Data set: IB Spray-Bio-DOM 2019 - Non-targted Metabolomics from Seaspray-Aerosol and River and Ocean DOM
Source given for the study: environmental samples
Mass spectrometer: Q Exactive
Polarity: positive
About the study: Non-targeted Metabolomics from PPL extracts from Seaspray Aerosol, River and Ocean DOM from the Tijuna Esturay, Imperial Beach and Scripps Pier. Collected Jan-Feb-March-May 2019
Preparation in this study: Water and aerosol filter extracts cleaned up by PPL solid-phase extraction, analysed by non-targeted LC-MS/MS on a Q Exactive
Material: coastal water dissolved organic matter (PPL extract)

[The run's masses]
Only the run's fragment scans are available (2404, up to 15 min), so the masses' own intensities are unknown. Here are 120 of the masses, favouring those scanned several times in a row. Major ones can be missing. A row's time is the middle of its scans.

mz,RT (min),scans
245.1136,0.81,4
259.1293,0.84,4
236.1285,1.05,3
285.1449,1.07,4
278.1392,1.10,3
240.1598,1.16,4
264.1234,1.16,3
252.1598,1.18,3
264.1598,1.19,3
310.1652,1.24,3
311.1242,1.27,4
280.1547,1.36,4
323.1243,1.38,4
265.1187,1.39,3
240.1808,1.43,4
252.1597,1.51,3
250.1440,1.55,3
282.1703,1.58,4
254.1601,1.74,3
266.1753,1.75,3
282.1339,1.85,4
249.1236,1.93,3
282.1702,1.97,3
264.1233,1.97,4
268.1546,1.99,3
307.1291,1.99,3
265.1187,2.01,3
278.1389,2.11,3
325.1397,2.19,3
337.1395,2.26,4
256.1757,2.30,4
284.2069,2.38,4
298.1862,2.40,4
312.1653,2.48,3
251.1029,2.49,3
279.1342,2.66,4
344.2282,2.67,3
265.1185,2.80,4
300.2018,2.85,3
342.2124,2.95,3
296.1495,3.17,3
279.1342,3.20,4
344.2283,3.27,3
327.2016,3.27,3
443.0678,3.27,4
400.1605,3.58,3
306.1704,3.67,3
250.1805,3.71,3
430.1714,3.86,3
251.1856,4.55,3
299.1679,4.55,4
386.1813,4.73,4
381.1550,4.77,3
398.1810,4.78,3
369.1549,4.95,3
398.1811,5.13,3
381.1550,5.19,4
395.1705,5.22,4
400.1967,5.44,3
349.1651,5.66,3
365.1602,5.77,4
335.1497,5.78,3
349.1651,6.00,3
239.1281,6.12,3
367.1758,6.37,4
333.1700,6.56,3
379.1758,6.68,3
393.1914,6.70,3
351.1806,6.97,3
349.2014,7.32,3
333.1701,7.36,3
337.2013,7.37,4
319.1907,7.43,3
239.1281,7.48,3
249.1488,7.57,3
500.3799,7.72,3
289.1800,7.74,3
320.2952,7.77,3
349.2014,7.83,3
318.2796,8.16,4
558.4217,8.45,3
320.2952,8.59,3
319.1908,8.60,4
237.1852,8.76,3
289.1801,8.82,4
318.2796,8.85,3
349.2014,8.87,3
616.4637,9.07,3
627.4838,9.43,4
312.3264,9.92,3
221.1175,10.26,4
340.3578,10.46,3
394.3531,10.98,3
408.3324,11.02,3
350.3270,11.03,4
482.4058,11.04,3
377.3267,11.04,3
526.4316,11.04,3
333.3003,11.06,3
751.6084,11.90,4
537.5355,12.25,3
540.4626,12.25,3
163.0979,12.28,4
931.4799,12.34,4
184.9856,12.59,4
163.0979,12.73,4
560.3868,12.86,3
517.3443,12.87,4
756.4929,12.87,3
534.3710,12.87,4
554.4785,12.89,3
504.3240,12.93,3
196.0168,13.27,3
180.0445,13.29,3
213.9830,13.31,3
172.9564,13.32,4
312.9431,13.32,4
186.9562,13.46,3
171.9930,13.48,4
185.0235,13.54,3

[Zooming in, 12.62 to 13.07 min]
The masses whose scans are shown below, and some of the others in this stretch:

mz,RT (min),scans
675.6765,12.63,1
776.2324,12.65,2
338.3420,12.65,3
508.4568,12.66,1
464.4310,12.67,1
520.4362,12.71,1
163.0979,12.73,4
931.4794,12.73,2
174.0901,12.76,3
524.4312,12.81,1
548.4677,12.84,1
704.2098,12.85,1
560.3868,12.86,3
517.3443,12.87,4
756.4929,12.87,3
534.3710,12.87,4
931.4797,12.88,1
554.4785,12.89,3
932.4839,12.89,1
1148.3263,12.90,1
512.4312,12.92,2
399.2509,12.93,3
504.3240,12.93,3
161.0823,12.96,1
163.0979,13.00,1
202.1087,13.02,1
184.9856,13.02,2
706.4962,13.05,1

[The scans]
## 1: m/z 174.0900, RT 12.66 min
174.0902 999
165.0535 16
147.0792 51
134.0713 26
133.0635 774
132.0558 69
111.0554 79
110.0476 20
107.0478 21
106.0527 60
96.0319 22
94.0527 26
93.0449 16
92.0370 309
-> By mass alone: 132.0558 C7H6N3+.

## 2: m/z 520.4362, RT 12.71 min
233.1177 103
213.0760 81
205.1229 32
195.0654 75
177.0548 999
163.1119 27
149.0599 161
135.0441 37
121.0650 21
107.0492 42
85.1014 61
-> Ion C32H58NO4+, likely [M+NH4]+ of C32H54O4; structure open. (p = 0.93).
Peak assignments:
m/z 85.1014 C6H13+
m/z 107.0492 C7H7O+
m/z 149.0599 C9H9O2+
m/z 177.0548 C10H9O3+
m/z 195.0654 C10H11O4+
m/z 233.1177 C14H17O3+

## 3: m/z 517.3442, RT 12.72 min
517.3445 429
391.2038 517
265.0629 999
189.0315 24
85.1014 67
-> Tentative composition C31H50O4P+. (p = 0.88). Likely class: Organic phosphoric acids and derivatives.
Peak assignments:
m/z 85.1014 C6H13+
m/z 265.0629 C13H14O4P+
m/z 391.2038 C22H32O4P+
m/z 517.3445 precursor

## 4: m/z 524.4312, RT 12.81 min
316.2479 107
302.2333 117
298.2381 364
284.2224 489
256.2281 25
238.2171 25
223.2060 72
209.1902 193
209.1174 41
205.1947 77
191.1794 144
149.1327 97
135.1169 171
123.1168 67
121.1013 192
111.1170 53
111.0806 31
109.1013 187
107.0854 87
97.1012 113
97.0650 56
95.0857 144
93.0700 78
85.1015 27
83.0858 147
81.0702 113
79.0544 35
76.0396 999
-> Composition C31H58NO5+; not identified further. (p = 1.00). Likely class: Carboxylic acids and derivatives.
Peak assignments:
m/z 76.0396 C2H6NO2+
m/z 81.0702 C6H9+
m/z 83.0858 C6H11+
m/z 93.0700 C7H9+
m/z 95.0857 C7H11+
m/z 97.0650 C6H9O+
m/z 97.1012 C7H13+
m/z 107.0854 C8H11+
m/z 109.1013 C8H13+
m/z 111.1170 C8H15+
m/z 121.1013 C9H13+
m/z 123.1168 C9H15+
m/z 135.1169 C10H15+
m/z 149.1327 C11H17+
m/z 191.1794 C14H23+
m/z 205.1947 C15H25+
m/z 209.1174 C12H17O3+
m/z 209.1902 C14H25O+
m/z 223.2060 C15H27O+
m/z 284.2224 C16H30NO3+
m/z 298.2381 C17H32NO3+
m/z 302.2333 C16H32NO4+
m/z 316.2479 C17H34NO4+

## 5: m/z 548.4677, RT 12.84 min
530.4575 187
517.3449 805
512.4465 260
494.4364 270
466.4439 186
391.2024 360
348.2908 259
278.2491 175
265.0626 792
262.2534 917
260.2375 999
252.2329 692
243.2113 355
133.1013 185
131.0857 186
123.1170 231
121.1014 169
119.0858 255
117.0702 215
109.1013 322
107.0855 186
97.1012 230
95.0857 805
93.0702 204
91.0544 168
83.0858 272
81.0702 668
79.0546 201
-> A weak lead: Cer 34:4;O3, C34H61NO4, [M+H]+. (p = 0.79).
Peak assignments:
m/z 79.0546 C6H7+
m/z 81.0702 C6H9+
m/z 83.0858 C6H11+
m/z 91.0544 C7H7+
m/z 93.0702 C7H9+
m/z 95.0857 C7H11+
m/z 97.1012 C7H13+
m/z 107.0855 C8H11+
m/z 109.1013 C8H13+
m/z 117.0702 C9H9+
m/z 119.0858 C9H11+
m/z 121.1014 C9H13+
m/z 123.1170 C9H15+
m/z 131.0857 C10H11+
m/z 133.1013 C10H13+
m/z 243.2113 C18H27+
m/z 252.2329 C16H30NO+
m/z 260.2375 C18H30N+
m/z 262.2534 C18H32N+
m/z 278.2491 C18H32NO+
m/z 348.2908 C22H38NO2+
m/z 494.4364 C34H56NO+
m/z 512.4465 C34H58NO2+
m/z 530.4575 C34H60NO3+

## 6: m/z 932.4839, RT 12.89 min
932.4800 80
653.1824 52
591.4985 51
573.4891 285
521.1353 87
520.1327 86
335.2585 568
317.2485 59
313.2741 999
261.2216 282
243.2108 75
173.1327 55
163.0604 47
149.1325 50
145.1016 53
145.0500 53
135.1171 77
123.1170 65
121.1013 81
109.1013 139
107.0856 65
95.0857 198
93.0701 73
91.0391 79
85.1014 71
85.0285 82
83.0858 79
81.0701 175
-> By mass alone: 173.1327 C13H17+, 145.1016 C11H13+, 145.0500 C6H9O4+, 135.1171 C10H15+, 123.1170 C9H15+, 121.1013 C9H13+, 109.1013 C8H13+, 107.0856 C8H11+, 95.0857 C7H11+, 93.0701 C7H9+, 91.0391 C3H7O3+, 85.1014 C6H13+, 85.0285 C4H5O2+, 83.0858 C6H11+, 81.0701 C6H9+.

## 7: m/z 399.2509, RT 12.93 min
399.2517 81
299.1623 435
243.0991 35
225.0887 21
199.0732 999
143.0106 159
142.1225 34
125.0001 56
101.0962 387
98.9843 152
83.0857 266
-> Putatively Tri(butoxyethyl)phosphate (C18H39O7P, [M+H]+): CCCCOCCOP(=O)(OCCOCCCC)OCCOCCCC. Compound class: Organic acids and derivatives > Organic phosphoric acids and derivatives.
Peak assignments:
m/z 83.0857 C6H11+
m/z 98.9843 H4O4P+
m/z 101.0962 C6H13O+ from *CCOCCCC
m/z 125.0001 C2H6O4P+
m/z 143.0106 C2H8O5P+
m/z 199.0732 C6H16O5P+
m/z 225.0887 C8H18O5P+
m/z 243.0991 C8H20O6P+
m/z 299.1623 C12H28O6P+ from *OP(=O)(OCCOCCCC)OCCOCCCC
m/z 399.2517 precursor

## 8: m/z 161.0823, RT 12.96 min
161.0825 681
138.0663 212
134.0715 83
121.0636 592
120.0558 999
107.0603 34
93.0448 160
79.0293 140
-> Composition C8H9N4+; not identified further. (p = 1.00).
Peak assignments:
m/z 79.0293 C4H3N2+
m/z 93.0448 C5H5N2+
m/z 120.0558 C6H6N3+
m/z 121.0636 C6H7N3+•
m/z 134.0715 C7H8N3+
m/z 161.0825 precursor

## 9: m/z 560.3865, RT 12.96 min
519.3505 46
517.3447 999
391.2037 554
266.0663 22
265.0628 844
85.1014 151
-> Best formula C33H54NO4P as [M+H]+; not identified further.
Peak assignments:
m/z 85.1014 C6H13+
m/z 265.0628 C13H14O4P+
m/z 391.2037 C22H32O4P+
m/z 517.3447 C31H50O4P+

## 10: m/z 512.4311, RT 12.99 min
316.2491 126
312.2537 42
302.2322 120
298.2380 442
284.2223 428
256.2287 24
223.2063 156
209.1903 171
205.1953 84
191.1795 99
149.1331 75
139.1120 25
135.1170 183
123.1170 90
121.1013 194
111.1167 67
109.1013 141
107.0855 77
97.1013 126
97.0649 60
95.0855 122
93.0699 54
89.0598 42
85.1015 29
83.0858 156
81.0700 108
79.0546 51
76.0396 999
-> Composition C30H58NO5+; not identified further. (p = 1.00). Likely class: Carboxylic acids and derivatives.
Peak assignments:
m/z 76.0396 C2H6NO2+
m/z 79.0546 C6H7+
m/z 81.0700 C6H9+
m/z 83.0858 C6H11+
m/z 93.0699 C7H9+
m/z 95.0855 C7H11+
m/z 97.0649 C6H9O+
m/z 97.1013 C7H13+
m/z 107.0855 C8H11+
m/z 109.1013 C8H13+
m/z 111.1167 C8H15+
m/z 121.1013 C9H13+
m/z 123.1170 C9H15+
m/z 135.1170 C10H15+
m/z 149.1331 C11H17+
m/z 191.1795 C14H23+
m/z 205.1953 C15H25+
m/z 209.1903 C14H25O+
m/z 223.2063 C15H27O+
m/z 284.2223 C16H30NO3+
m/z 298.2380 C17H32NO3+
m/z 302.2322 C16H32NO4+
m/z 312.2537 C18H34NO3+
m/z 316.2491 C17H34NO4+

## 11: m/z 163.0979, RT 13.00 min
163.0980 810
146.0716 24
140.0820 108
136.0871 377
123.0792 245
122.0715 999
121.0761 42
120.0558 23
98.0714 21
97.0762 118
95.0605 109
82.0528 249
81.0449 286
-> Composition C8H11N4+; not identified further. (p = 1.00).
Peak assignments:
m/z 81.0449 C4H5N2+
m/z 95.0605 C5H7N2+
m/z 97.0762 C5H9N2+
m/z 121.0761 C7H9N2+
m/z 122.0715 C6H8N3+
m/z 123.0792 C6H9N3+•
m/z 136.0871 C7H10N3+
m/z 163.0980 precursor

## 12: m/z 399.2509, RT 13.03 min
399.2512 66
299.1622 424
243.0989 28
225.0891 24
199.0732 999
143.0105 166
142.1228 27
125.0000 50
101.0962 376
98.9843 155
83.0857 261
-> [M+H]+, C18H39O7P, CCCCOCCOP(=O)(OCCOCCCC)OCCOCCCC, Tri(butoxyethyl)phosphate [level 2]. (Organic acids and derivatives / Organic phosphoric acids and derivatives).
Peak assignments:
m/z 83.0857 C6H11+
m/z 98.9843 H4O4P+
m/z 101.0962 C6H13O+ from *CCOCCCC
m/z 125.0000 C2H6O4P+
m/z 143.0105 C2H8O5P+
m/z 199.0732 C6H16O5P+
m/z 225.0891 C8H18O5P+
m/z 243.0989 C8H20O6P+
m/z 299.1622 C12H28O6P+ from *OP(=O)(OCCOCCCC)OCCOCCCC
m/z 399.2512 precursor

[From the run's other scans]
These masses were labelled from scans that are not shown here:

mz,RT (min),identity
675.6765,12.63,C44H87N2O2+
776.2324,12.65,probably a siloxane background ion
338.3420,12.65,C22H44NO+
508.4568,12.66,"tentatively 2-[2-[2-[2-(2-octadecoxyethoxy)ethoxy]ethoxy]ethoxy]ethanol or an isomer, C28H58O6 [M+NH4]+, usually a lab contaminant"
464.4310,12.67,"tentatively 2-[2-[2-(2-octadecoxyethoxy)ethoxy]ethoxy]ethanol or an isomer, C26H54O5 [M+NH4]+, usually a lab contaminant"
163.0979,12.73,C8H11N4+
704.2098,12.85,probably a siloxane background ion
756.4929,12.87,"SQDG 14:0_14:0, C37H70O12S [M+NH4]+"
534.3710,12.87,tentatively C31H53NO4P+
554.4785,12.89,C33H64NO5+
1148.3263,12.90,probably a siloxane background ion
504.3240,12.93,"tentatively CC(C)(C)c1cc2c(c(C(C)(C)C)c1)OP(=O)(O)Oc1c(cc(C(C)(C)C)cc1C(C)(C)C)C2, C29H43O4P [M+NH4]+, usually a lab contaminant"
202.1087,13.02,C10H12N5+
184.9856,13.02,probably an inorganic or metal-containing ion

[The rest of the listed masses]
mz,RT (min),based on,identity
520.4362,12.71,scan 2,probably C32H54O4 [M+NH4]+
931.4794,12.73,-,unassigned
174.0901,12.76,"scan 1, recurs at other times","unassigned (perhaps background, or a peak's tail)"
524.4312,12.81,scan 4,C31H58NO5+
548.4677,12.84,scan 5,"tentatively Cer 34:4;O3, C34H61NO4 [M+H]+"
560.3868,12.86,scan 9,probably C33H54NO4P [M+H]+
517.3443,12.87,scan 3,tentatively C31H50O4P+
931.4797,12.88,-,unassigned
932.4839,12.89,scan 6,unassigned
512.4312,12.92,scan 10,C30H58NO5+
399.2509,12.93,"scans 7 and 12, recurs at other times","putatively Tri(butoxyethyl)phosphate, C18H39O7P [M+H]+, usually a lab contaminant (perhaps background, or a peak's tail)"
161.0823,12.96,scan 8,C8H9N4+
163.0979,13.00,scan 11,C8H11N4+
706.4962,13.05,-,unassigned